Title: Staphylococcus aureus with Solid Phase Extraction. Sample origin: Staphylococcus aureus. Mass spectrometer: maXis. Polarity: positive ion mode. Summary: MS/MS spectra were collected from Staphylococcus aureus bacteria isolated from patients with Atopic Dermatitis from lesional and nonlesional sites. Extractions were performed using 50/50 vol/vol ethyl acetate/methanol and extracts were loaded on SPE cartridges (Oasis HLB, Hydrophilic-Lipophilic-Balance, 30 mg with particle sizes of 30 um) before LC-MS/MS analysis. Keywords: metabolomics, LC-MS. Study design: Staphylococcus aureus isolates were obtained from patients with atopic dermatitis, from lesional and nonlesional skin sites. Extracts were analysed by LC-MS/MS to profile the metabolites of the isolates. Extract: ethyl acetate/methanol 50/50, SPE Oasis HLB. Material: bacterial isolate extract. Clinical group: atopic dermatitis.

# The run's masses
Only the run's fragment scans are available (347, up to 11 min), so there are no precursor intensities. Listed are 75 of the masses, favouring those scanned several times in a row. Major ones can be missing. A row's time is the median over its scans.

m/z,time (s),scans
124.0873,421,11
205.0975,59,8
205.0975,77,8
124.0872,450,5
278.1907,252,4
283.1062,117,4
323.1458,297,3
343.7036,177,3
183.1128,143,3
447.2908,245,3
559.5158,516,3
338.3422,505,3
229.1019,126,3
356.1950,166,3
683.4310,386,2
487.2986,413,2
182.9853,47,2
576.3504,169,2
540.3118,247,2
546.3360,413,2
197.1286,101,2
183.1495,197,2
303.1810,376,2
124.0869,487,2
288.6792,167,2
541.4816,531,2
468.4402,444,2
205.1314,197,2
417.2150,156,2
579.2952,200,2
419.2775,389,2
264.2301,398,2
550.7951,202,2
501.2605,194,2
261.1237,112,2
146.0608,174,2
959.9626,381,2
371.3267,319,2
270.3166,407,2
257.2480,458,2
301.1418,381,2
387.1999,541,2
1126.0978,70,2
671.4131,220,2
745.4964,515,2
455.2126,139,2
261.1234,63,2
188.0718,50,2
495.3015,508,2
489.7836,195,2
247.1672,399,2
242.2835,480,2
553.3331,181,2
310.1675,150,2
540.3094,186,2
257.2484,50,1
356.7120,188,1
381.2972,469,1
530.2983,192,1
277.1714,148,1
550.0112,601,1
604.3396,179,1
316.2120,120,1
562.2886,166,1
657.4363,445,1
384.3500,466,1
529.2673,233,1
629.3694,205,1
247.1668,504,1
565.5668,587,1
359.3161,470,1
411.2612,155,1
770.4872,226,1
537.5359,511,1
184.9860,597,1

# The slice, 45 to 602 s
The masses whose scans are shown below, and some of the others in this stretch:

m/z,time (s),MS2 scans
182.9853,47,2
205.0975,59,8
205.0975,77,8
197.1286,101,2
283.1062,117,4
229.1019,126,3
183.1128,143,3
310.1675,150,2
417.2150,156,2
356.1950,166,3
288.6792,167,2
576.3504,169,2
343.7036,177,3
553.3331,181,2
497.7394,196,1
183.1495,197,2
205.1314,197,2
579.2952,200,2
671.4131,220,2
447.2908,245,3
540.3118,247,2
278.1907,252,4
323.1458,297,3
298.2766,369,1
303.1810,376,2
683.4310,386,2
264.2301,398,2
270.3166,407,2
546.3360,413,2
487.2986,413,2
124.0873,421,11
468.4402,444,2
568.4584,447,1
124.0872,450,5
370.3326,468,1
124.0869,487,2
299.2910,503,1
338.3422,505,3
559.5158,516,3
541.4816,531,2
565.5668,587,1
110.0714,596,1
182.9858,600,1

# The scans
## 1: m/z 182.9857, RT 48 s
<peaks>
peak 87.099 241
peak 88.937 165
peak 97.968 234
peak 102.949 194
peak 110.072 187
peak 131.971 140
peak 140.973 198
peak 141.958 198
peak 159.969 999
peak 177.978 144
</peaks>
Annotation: Likely inorganic or metal-containing ion. (p = 0.80)

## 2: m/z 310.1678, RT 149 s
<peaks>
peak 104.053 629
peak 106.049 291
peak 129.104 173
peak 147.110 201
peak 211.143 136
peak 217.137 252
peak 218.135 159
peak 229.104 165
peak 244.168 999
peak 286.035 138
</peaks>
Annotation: By mass alone: 129.104 C6H13N2O+, 106.049 C3H8NO3+.

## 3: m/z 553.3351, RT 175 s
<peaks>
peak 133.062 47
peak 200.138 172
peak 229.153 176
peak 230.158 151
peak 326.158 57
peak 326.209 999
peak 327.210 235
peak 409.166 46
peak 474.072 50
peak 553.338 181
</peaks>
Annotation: Tentatively CCC(C)C(NC(=O)C(N)CC(N)=O)C(=O)N1CCCC1C(=O)N1CCCC1C(=O)NC(CC(C)C)C(=O)O or a related isomer (C26H44N6O7, [M+H]+). (p = 0.51). Likely class: Polypeptides. A better scan would help confirm this.
Possible structures for C26H44N6O7 [M+H]+ (probability):
  CCC(C)C(NC(=O)C(N)CC(N)=O)C(=O)N1CCCC1C(=O)N1CCCC1C(=O)NC(CC(C)C)C(=O)O (0.13)
  CC(C)CC(NC(=O)C1CCCN1C(=O)C1CCCN1C(=O)C(NC(=O)C(N)CCC(N)=O)C(C)C)C(=O)O (in silico) (0.04)
  CCC(C)C(NC(=O)C1CCCN1C(=O)C1CCCN1C(=O)C(NC(=O)C(N)CC(N)=O)C(C)CC)C(=O)O (in silico) (0.03)
  none of these (0.80)
Peak formulas, by exact mass:
  133.062 C4H9N2O3+
  200.138 C9H18N3O2+
  229.153 C11H21N2O3+
  230.158 C9H20N5O2+
  326.158 C16H24NO6+
  409.166 C18H25N4O7+
  553.338 C26H45N6O7+ (precursor)

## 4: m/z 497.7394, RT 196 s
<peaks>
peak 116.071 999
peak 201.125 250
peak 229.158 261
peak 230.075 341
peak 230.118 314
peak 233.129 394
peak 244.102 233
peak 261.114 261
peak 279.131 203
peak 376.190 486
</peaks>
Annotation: By mass alone: 116.071 C5H10NO2+.

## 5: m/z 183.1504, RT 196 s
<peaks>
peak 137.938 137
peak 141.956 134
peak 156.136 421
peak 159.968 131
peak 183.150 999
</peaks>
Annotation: C10H19N2O+; most likely C10H18N2O as [M+H]+. No structure assigned. A better scan would help confirm this. (p = 0.91).
Peak formulas, by exact mass:
  156.136 C9H18NO+ (loss of HCN)
  183.150 C10H19N2O+ (precursor)

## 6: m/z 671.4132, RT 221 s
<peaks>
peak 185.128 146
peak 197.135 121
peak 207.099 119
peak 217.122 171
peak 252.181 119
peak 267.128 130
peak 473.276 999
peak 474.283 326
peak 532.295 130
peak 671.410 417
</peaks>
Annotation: Tentatively CC(C)CC(NC(=O)C(Cc1ccccc1)NC(=O)C1CCCN1C(=O)C1CCCN1C(=O)C(NC(=O)C(N)C(C)C)C(C)C)C(=O)O or a related isomer (C35H54N6O7, [M+H]+). (p = 0.53). Likely class: Polypeptides. A better scan would help confirm this.
Peak formulas, by exact mass:
  185.128 C9H17N2O2+
  217.122 C14H17O2+
  267.128 C8H19N4O6+
  473.276 C25H37N4O5+
  474.283 C27H40NO6+
  532.295 C28H42N3O7+
  671.410 C35H55N6O7+ (precursor)

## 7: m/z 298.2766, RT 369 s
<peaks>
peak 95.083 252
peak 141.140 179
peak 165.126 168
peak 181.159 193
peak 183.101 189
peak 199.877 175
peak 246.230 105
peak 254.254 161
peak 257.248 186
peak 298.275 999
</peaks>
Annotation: Best ion formula, uncertain: C18H36NO2+. A better scan would help confirm this.

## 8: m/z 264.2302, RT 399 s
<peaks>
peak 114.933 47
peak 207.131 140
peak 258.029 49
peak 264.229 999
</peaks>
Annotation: Best ion formula, uncertain: C15H31NNaO+. Another ion of the same compound would help confirm this.

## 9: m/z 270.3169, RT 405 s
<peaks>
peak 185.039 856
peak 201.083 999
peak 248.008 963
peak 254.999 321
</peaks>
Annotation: Best ion formula, uncertain: C18H40N+. A better scan would help confirm this.

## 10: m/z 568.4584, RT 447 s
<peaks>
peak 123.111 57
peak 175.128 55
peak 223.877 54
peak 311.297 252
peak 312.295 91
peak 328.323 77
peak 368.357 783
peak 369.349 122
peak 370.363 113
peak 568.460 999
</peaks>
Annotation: Best ion formula, uncertain: C33H62NO6+. A better scan would help confirm this.

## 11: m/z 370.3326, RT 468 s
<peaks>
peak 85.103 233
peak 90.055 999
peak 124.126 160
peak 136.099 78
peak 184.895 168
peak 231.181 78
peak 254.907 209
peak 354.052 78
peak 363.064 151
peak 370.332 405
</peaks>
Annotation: Best ion formula, uncertain: C22H44NO3+. A better scan would help confirm this. (p = 0.85).
Peak formulas, by exact mass:
  85.103 C6H13+
  90.055 C3H8NO2+
  370.332 C22H44NO3+ (precursor)

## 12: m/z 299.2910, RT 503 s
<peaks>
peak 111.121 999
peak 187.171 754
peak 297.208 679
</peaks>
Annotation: Ion formula C19H39O2+; adduct and structure open. A better scan would help confirm this.

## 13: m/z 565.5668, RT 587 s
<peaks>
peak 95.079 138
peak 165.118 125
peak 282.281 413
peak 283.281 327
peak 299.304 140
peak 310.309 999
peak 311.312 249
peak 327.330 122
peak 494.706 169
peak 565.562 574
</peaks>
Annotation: Best ion formula, uncertain: C36H73N2O2+. (p = 0.53).
Possible structures for C36H72N2O2 [M+H]+ (probability):
  N-[2-(hexadecanoylamino)ethyl]octadecanamide, CCCCCCCCCCCCCCCCCC(=O)NCCNC(=O)CCCCCCCCCCCCCCC (0.17)
  N-[4-(hexadecanoylamino)butyl]hexadecanamide, CCCCCCCCCCCCCCCC(=O)NCCCCNC(=O)CCCCCCCCCCCCCCC (0.06)
  none of these (0.77)
Peak formulas, by exact mass:
  282.281 C18H36NO+
  299.304 C18H39N2O+
  310.309 C20H40NO+
  565.562 C36H73N2O2+ (precursor)

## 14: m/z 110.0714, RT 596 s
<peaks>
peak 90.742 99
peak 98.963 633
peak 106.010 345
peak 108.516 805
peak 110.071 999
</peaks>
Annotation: Best ion formula, uncertain: C5H8N3+. A better scan would help confirm this. Much of the strong signal is not assigned to this ion.

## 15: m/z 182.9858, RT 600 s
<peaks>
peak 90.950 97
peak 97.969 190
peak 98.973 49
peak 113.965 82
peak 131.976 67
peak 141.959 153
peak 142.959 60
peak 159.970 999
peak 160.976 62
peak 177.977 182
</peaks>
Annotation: Likely inorganic or metal-containing ion. (p = 0.80)

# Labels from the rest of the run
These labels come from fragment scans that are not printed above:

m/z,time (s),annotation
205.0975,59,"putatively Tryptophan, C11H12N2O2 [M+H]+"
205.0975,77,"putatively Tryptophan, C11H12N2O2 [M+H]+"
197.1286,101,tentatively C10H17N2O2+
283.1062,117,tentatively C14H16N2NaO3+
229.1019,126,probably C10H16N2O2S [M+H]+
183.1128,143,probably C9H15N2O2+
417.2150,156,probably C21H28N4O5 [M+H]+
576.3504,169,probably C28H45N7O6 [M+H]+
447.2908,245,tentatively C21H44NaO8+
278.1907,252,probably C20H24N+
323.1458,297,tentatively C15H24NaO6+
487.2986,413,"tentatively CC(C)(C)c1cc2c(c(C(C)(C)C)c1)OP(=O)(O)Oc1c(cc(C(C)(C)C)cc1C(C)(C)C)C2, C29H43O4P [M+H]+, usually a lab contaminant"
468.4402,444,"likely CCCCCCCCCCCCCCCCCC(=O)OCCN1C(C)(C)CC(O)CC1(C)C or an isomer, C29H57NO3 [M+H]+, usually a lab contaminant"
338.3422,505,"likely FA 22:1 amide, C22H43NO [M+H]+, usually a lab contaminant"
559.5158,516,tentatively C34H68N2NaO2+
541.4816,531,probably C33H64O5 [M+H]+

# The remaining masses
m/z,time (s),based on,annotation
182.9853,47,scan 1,probably an inorganic or metal-containing ion
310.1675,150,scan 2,no label
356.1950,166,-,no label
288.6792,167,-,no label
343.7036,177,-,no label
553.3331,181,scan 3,"tentatively CCC(C)C(NC(=O)C(N)CC(N)=O)C(=O)N1CCCC1C(=O)N1CCCC1C(=O)NC(CC(C)C)C(=O)O or an isomer, C26H44N6O7 [M+H]+"
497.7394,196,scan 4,no label
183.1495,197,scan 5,probably C10H18N2O [M+H]+
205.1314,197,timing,probably [M+Na]+ of the molecule that gives 183.1495 (C10H18N2O)
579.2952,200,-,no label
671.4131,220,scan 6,"tentatively CC(C)CC(NC(=O)C(Cc1ccccc1)NC(=O)C1CCCN1C(=O)C1CCCN1C(=O)C(NC(=O)C(N)C(C)C)C(C)C)C(=O)O or an isomer, C35H54N6O7 [M+H]+"
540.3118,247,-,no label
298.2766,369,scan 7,tentatively C18H36NO2+
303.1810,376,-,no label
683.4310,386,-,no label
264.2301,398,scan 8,tentatively C15H31NNaO+
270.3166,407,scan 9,tentatively C18H40N+
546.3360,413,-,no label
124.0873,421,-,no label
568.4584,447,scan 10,tentatively C33H62NO6+
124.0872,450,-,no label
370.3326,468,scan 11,tentatively C22H44NO3+
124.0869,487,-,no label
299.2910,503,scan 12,probably C19H39O2+
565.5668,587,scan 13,tentatively C36H73N2O2+
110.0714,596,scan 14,tentatively C5H8N3+ (the spectrum may be mixed)
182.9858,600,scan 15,probably an inorganic or metal-containing ion

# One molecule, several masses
- At 197 s, 2 masses probably come from one molecule, C10H18N2O: 183.1495 [M+H]+ and 205.1314 [M+Na]+.